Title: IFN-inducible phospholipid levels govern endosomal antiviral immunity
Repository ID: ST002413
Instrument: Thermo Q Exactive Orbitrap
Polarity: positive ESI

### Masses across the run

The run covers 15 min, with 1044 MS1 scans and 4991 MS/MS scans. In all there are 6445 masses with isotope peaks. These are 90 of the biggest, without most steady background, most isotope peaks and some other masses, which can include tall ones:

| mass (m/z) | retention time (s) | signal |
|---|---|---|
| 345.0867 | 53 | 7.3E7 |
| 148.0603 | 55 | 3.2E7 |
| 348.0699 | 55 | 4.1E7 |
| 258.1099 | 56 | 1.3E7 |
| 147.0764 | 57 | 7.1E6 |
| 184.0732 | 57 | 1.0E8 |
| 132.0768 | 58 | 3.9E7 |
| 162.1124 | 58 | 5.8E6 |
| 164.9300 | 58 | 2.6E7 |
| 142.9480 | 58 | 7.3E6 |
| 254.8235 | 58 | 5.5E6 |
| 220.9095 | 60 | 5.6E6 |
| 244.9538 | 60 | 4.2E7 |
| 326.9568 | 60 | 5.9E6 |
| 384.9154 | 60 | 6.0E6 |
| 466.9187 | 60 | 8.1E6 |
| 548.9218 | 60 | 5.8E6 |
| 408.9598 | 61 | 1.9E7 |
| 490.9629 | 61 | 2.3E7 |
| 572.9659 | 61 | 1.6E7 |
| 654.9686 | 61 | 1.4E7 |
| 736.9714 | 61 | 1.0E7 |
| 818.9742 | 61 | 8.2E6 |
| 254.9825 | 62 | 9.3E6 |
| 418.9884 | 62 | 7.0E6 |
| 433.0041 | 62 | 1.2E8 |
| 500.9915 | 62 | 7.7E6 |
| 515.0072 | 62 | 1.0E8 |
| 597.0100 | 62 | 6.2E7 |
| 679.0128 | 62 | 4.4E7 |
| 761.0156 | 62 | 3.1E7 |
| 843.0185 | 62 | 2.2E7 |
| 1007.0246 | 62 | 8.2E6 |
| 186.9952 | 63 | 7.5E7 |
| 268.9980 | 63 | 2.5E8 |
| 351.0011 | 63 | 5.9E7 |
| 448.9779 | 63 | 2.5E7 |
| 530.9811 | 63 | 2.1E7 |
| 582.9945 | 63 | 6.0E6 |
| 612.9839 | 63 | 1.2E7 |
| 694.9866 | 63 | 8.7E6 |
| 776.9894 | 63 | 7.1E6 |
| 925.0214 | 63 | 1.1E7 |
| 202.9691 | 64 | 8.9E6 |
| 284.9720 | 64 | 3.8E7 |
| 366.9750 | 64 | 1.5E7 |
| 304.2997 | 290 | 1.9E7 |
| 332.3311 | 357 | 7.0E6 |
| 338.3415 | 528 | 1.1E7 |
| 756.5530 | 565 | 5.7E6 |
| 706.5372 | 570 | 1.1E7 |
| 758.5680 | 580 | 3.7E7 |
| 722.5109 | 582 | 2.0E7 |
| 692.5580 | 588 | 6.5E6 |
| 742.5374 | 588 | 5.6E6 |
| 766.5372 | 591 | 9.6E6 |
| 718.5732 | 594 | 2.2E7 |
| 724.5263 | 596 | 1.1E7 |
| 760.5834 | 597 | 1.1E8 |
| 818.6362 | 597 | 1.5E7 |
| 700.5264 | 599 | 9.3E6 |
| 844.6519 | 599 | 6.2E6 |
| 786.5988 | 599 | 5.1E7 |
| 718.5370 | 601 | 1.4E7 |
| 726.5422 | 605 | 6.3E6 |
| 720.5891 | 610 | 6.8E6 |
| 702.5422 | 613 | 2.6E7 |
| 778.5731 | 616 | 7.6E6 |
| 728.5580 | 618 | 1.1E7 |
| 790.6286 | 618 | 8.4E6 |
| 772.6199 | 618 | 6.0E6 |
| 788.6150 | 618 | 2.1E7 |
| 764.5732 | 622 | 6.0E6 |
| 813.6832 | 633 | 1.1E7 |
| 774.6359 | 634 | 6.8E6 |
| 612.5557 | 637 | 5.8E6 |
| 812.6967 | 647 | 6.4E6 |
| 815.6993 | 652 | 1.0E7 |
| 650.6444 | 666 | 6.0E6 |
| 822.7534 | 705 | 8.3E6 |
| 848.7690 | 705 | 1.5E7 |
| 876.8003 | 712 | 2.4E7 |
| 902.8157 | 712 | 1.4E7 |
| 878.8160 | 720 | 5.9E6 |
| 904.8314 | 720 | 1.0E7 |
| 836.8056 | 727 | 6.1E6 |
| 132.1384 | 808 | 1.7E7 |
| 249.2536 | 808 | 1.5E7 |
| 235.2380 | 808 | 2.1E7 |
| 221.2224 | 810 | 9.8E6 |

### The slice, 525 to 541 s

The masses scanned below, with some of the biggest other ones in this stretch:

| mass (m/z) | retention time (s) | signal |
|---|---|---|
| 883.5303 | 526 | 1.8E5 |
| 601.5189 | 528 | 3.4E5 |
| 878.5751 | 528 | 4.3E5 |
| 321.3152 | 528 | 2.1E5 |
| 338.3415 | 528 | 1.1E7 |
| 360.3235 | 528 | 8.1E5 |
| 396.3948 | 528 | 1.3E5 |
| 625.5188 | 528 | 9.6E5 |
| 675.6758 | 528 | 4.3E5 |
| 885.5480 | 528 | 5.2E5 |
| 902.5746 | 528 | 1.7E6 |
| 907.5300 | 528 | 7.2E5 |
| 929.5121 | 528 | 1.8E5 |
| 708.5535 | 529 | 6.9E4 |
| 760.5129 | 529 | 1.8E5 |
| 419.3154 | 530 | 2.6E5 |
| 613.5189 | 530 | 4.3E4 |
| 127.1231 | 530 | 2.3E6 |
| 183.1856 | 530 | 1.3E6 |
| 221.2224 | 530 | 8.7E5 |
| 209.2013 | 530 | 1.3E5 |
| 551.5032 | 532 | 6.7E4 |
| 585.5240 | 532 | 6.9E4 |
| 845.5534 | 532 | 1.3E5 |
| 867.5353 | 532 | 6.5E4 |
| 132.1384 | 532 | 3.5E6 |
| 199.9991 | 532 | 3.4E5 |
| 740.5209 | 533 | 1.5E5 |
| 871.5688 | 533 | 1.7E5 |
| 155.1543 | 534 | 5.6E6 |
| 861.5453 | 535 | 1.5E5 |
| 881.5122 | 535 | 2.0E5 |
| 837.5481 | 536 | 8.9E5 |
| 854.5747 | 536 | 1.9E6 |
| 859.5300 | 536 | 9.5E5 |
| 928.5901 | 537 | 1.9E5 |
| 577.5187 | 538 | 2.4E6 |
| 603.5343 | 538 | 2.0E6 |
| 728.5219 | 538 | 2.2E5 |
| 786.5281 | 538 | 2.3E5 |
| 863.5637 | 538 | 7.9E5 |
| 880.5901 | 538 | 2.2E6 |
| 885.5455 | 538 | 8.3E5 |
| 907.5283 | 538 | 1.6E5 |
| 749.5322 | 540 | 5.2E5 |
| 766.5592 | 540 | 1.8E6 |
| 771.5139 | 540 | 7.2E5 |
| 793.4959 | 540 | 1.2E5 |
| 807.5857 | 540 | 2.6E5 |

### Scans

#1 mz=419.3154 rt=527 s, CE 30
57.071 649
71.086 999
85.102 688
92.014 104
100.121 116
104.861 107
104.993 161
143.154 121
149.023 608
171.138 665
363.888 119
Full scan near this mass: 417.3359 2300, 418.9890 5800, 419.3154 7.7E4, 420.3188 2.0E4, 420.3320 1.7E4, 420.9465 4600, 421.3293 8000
C26H43O4+; most likely C26H42O4 as [M+H]+. No structure assigned. Confidence 0.94.
Assigned peaks: m/z 57.071 C4H9+; m/z 71.086 C5H11+; m/z 85.102 C6H13+; m/z 149.023 C8H5O3+; m/z 171.138 C10H19O2+

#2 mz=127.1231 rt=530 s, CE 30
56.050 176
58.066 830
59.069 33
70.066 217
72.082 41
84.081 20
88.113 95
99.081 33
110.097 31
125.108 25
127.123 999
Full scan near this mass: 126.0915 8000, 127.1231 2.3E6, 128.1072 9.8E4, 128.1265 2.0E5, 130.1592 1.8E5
C7H15N2+; most likely C7H14N2 as [M+H]+. No structure assigned. Confidence 0.71.
Assigned peaks: m/z 56.050 C3H6N+; m/z 58.066 C3H8N+; m/z 70.066 C4H8N+; m/z 72.082 C4H10N+; m/z 88.113 C5H14N+; m/z 127.123 C7H15N2+ (precursor)

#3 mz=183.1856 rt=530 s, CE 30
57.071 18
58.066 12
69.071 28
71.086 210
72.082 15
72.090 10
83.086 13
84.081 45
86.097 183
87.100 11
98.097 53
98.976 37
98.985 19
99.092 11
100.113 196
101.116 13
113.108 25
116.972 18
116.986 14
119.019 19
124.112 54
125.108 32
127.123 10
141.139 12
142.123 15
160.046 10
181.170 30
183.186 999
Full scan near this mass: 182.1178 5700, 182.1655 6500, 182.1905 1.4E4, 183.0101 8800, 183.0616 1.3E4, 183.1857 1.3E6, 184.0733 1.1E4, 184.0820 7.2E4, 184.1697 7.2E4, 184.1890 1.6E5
Ion formula C11H23N2+; adduct and structure open. Confidence 0.99.
Assigned peaks: m/z 57.071 C4H9+; m/z 58.066 C3H8N+; m/z 69.071 C5H9+; m/z 71.086 C5H11+; m/z 72.082 C4H10N+; m/z 83.086 C6H11+; m/z 84.081 C5H10N+; m/z 86.097 C5H12N+; m/z 98.097 C6H12N+; m/z 99.092 C5H11N2+; m/z 100.113 C6H14N+; m/z 113.108 C6H13N2+; m/z 124.112 C8H14N+; m/z 125.108 C7H13N2+; m/z 127.123 C7H15N2+; m/z 141.139 C8H17N2+; m/z 183.186 C11H23N2+ (precursor)

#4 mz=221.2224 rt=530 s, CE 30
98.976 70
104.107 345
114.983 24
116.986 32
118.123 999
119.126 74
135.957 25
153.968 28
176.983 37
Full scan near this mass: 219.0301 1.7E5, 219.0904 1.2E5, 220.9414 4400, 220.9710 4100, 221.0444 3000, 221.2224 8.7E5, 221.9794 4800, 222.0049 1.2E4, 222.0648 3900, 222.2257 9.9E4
Low-mass fragments fit 118.123 C6H16NO+, 104.107 C5H14NO+. Possible markers: 104.107 (choline).

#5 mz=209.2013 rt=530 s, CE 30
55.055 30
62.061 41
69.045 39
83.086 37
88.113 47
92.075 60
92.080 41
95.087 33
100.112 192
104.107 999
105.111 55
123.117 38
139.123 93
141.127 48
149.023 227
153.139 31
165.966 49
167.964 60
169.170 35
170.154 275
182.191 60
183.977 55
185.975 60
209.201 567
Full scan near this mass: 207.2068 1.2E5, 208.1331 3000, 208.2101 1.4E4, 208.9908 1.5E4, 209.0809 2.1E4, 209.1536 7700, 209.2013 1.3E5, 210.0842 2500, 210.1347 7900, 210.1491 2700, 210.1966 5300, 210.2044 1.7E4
Best ion formula, uncertain: C13H25N2+. The call may need more than this one scan. Some main peaks are unassigned, so the spectrum may be mixed.

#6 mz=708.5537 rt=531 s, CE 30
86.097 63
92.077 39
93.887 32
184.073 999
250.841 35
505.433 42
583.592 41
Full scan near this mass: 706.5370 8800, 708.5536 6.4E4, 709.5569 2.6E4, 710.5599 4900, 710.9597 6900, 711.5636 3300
Tentative formulas, best first: C38H79NO8P+ 0.47. Low-mass fragments fit 86.097 C5H12N+.

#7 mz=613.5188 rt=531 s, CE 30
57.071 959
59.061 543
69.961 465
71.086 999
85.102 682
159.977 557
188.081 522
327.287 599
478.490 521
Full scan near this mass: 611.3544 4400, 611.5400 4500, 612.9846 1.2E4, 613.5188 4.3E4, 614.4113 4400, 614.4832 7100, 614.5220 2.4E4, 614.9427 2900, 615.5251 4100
Best ion formula, uncertain: C40H69O4+.

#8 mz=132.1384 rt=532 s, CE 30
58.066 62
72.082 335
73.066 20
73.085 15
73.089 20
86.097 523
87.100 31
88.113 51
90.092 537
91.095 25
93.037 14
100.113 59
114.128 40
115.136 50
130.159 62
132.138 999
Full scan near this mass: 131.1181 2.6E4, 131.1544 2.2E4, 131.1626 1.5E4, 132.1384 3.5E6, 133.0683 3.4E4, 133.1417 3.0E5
Ion formula C7H18NO+; adduct and structure open. Confidence 1.00.
Assigned peaks: m/z 58.066 C3H8N+; m/z 72.082 C4H10N+; m/z 86.097 C5H12N+; m/z 88.113 C5H14N+; m/z 90.092 C4H12NO+; m/z 100.113 C6H14N+; m/z 114.128 C7H16N+; m/z 132.138 C7H18NO+ (precursor)

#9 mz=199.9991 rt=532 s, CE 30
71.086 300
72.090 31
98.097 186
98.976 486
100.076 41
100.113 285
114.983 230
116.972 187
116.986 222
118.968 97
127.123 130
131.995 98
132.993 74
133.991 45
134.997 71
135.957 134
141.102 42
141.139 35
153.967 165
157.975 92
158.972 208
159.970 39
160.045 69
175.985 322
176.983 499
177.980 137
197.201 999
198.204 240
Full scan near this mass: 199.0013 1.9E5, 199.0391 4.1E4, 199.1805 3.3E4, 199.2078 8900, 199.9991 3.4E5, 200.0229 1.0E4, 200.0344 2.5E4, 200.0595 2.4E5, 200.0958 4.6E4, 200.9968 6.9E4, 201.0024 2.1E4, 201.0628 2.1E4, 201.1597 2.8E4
Unknown. The spectrum may be mixed.

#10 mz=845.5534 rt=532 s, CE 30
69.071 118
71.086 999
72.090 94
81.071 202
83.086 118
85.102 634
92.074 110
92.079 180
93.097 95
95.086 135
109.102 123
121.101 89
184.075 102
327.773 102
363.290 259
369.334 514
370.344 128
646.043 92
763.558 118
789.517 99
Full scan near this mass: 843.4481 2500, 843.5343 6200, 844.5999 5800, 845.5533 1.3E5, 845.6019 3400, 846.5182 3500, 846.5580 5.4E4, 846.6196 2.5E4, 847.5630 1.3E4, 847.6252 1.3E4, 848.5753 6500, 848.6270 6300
Low-mass fragments fit 121.101 C9H13+, 109.102 C8H13+, 95.086 C7H11+, 85.102 C6H13+, 81.071 C6H9+, 71.086 C5H11+.

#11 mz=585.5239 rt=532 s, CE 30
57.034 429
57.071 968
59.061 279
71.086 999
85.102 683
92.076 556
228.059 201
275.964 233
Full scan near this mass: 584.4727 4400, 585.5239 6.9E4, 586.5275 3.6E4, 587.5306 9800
Best ion formula, uncertain: C39H69O3+. Another ion of the same compound would help confirm this. Confidence 0.63.
Assigned peaks: m/z 57.034 C3H5O+; m/z 57.071 C4H9+; m/z 71.086 C5H11+; m/z 85.102 C6H13+

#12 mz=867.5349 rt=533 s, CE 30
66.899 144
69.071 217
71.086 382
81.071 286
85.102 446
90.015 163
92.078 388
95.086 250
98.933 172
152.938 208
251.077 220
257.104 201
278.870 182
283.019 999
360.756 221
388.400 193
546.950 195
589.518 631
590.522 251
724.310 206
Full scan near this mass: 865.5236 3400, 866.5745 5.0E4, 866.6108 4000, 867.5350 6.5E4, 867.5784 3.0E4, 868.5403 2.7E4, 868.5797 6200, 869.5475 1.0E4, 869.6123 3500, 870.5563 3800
Best ion formula, uncertain: C45H81NaO12P+. Another ion of the same compound would help confirm this. Confidence 0.74.
Assigned peaks: m/z 69.071 C5H9+; m/z 71.086 C5H11+; m/z 81.071 C6H9+; m/z 85.102 C6H13+; m/z 95.086 C7H11+; m/z 251.077 C9H15O8+; m/z 257.104 C12H17O6+; m/z 283.019 C6H13NaO9P+; m/z 589.518 C36H70NaO4+

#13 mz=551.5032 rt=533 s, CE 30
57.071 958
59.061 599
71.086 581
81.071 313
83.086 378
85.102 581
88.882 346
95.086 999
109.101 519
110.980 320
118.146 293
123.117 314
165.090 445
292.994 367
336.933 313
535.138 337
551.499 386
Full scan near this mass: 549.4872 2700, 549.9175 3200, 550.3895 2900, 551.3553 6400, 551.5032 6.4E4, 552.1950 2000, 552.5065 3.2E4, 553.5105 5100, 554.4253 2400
Ion formula C35H67O4+; adduct and structure open. Confidence 0.97. Class: Glycerolipids.
Assigned peaks: m/z 57.071 C4H9+; m/z 71.086 C5H11+; m/z 81.071 C6H9+; m/z 83.086 C6H11+; m/z 85.102 C6H13+; m/z 95.086 C7H11+; m/z 109.101 C8H13+; m/z 123.117 C9H15+

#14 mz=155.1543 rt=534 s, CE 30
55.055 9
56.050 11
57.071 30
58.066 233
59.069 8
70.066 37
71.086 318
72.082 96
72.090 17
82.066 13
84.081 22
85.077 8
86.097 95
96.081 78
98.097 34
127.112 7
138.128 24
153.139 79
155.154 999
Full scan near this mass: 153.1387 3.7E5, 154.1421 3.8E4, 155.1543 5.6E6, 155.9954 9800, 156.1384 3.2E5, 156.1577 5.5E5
Ion formula C9H19N2+; adduct and structure open. Confidence 0.98.
Assigned peaks: m/z 57.071 C4H9+; m/z 58.066 C3H8N+; m/z 70.066 C4H8N+; m/z 71.086 C5H11+; m/z 72.082 C4H10N+; m/z 84.081 C5H10N+; m/z 86.097 C5H12N+; m/z 96.081 C6H10N+; m/z 98.097 C6H12N+; m/z 138.128 C9H16N+; m/z 155.154 C9H19N2+ (precursor)

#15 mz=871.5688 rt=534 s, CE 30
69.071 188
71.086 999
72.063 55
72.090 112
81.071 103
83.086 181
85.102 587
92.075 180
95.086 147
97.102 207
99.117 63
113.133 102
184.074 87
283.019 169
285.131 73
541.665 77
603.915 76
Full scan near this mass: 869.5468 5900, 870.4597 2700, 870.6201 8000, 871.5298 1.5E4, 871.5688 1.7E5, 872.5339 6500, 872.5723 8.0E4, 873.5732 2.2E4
Low-mass fragments fit 113.133 C8H17+, 99.117 C7H15+, 97.102 C7H13+, 95.086 C7H11+, 85.102 C6H13+, 83.086 C6H11+, 81.071 C6H9+, 71.086 C5H11+, 69.071 C5H9+.

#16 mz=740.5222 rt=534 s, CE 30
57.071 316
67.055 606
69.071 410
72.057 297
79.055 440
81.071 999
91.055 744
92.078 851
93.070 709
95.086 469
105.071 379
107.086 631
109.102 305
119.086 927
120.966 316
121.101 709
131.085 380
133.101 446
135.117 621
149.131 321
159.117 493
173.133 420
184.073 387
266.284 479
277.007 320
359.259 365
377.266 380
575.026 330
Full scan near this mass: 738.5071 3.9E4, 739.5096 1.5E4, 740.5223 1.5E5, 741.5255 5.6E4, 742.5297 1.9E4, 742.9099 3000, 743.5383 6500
Ion formula C41H75NO8P+; adduct and structure open. Confidence 0.90.
Assigned peaks: m/z 57.071 C4H9+; m/z 67.055 C5H7+; m/z 69.071 C5H9+; m/z 79.055 C6H7+; m/z 81.071 C6H9+; m/z 91.055 C7H7+; m/z 93.070 C7H9+; m/z 95.086 C7H11+; m/z 105.071 C8H9+; m/z 107.086 C8H11+; m/z 109.102 C8H13+; m/z 119.086 C9H11+; m/z 121.101 C9H13+; m/z 133.101 C10H13+; m/z 135.117 C10H15+; m/z 159.117 C12H15+; m/z 173.133 C13H17+; m/z 266.284 C18H36N+; m/z 359.259 C23H35O3+

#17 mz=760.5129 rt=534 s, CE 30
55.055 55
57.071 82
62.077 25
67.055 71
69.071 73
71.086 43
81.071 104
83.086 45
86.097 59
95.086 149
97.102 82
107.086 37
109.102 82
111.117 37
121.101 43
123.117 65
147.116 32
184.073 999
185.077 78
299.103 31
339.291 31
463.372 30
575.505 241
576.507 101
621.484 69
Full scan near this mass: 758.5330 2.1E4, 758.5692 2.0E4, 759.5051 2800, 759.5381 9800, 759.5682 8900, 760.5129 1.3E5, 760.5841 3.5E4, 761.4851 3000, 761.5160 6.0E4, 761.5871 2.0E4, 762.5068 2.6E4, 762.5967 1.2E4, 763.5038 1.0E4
C40H75NO10P+; most likely C40H74NO10P as [M+H]+. No structure assigned. Confidence 0.96.
Assigned peaks: m/z 55.055 C4H7+; m/z 57.071 C4H9+; m/z 67.055 C5H7+; m/z 69.071 C5H9+; m/z 71.086 C5H11+; m/z 81.071 C6H9+; m/z 83.086 C6H11+; m/z 86.097 C5H12N+; m/z 95.086 C7H11+; m/z 97.102 C7H13+; m/z 109.102 C8H13+; m/z 121.101 C9H13+; m/z 123.117 C9H15+; m/z 184.073 C5H15NO4P+; m/z 575.505 C37H67O4+

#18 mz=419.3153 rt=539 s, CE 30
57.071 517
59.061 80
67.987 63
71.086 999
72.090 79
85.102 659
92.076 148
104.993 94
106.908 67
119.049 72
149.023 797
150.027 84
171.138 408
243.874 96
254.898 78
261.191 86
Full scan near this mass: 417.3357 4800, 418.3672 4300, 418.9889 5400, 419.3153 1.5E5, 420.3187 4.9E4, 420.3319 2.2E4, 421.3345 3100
Low-mass fragments fit 171.138 C10H19O2+, 85.102 C6H13+, 71.086 C5H11+, 59.061 C2H7N2+.

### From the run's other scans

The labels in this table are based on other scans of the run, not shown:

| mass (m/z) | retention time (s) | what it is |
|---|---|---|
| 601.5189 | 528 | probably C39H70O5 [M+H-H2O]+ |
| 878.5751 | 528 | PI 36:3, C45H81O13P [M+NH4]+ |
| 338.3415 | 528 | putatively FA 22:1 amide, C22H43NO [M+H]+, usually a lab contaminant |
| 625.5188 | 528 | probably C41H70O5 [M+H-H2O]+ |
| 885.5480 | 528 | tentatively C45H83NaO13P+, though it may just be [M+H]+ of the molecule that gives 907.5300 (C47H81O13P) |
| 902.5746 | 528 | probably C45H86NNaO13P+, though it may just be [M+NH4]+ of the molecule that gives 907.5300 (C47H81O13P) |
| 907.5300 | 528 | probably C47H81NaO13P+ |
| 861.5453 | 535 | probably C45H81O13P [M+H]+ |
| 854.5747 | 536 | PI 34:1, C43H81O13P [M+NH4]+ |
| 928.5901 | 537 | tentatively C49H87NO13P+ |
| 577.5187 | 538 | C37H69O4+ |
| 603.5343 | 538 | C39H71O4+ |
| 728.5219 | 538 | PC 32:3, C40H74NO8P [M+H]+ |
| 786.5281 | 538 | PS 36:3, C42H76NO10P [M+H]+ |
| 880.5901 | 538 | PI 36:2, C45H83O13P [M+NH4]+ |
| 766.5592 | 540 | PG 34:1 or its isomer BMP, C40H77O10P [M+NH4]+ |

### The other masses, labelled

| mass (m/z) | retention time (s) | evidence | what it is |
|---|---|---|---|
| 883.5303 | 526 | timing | probably [M+Na]+ of the molecule that gives 878.5751 (PI 36:3) |
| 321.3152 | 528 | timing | probably [M+H-NH3]+ of the molecule that gives 338.3415 (putatively FA 22:1 amide), usually a lab contaminant |
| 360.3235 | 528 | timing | probably [M+Na]+ of the molecule that gives 338.3415 (putatively FA 22:1 amide), usually a lab contaminant |
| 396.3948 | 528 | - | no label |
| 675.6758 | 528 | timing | probably [2M+H]+ of the molecule that gives 338.3415 (putatively FA 22:1 amide), usually a lab contaminant |
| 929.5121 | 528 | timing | probably [M+2Na-H]+ of the molecule that gives 907.5300 (C47H81O13P) |
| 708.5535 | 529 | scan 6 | no label |
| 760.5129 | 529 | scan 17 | probably C40H74NO10P [M+H]+ |
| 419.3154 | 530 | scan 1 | probably C26H42O4 [M+H]+ |
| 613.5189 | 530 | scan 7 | tentatively C40H69O4+ |
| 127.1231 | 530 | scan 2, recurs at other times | probably C7H14N2 [M+H]+ (perhaps background, or a peak's tail) |
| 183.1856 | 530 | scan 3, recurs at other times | C11H23N2+ (perhaps background, or a peak's tail) |
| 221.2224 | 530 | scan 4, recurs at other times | no label (perhaps background, or a peak's tail) |
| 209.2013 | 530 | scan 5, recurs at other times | tentatively C13H25N2+ (the spectrum may be mixed) (perhaps background, or a peak's tail) |
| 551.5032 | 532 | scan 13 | C35H67O4+ |
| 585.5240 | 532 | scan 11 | tentatively C39H69O3+ |
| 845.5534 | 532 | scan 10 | no label |
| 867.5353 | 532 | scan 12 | tentatively C45H81NaO12P+ |
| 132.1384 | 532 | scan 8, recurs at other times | C7H18NO+ (perhaps background, or a peak's tail) |
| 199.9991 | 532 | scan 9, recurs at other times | no label (perhaps background, or a peak's tail) |
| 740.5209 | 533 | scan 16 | C41H75NO8P+ |
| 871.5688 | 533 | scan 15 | no label |
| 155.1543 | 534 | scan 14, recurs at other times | C9H19N2+ (perhaps background, or a peak's tail) |
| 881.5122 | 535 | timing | probably [M+2Na-H]+ of the molecule that gives 854.5747 (PI 34:1) |
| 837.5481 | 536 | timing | probably [M+H]+ of the molecule that gives 854.5747 (PI 34:1) |
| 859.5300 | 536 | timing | probably [M+Na]+ of the molecule that gives 854.5747 (PI 34:1) |
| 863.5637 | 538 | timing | probably [M+H]+ of the molecule that gives 880.5901 (PI 36:2) |
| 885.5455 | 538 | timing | probably [M+Na]+ of the molecule that gives 880.5901 (PI 36:2) |
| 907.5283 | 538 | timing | probably [M+2Na-H]+ of the molecule that gives 880.5901 (PI 36:2) |
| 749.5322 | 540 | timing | probably [M+H]+ of the molecule that gives 766.5592 (PG 34:1 or its isomer BMP) |
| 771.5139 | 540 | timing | probably [M+Na]+ of the molecule that gives 766.5592 (PG 34:1 or its isomer BMP) |
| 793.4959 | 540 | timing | probably [M+2Na-H]+ of the molecule that gives 766.5592 (PG 34:1 or its isomer BMP) |
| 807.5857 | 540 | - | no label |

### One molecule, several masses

- At 528 s, 2 masses probably come from one molecule, PI 36:3 (C45H81O13P): 878.5751 [M+NH4]+ and 883.5303 [M+Na]+.
- At 528 s, 4 masses probably come from one molecule, putatively FA 22:1 amide (C22H43NO), usually a lab contaminant: 338.3415 [M+H]+, 360.3235 [M+Na]+, 675.6758 [2M+H]+ and 321.3152 [M+H-NH3]+.
- At 528 s, 2 masses probably come from one molecule, C47H81O13P: 907.5300 [M+Na]+ and 929.5121 [M+2Na-H]+.
- At 536 s, 4 masses probably come from one molecule, PI 34:1 (C43H81O13P): 854.5747 [M+NH4]+, 837.5481 [M+H]+, 859.5300 [M+Na]+ and 881.5122 [M+2Na-H]+.
- At 538 s, 4 masses probably come from one molecule, PI 36:2 (C45H83O13P): 880.5901 [M+NH4]+, 863.5637 [M+H]+, 885.5455 [M+Na]+ and 907.5283 [M+2Na-H]+.
- At 540 s, 4 masses probably come from one molecule, PG 34:1 or its isomer BMP (C40H77O10P): 766.5592 [M+NH4]+, 749.5322 [M+H]+, 771.5139 [M+Na]+ and 793.4959 [M+2Na-H]+.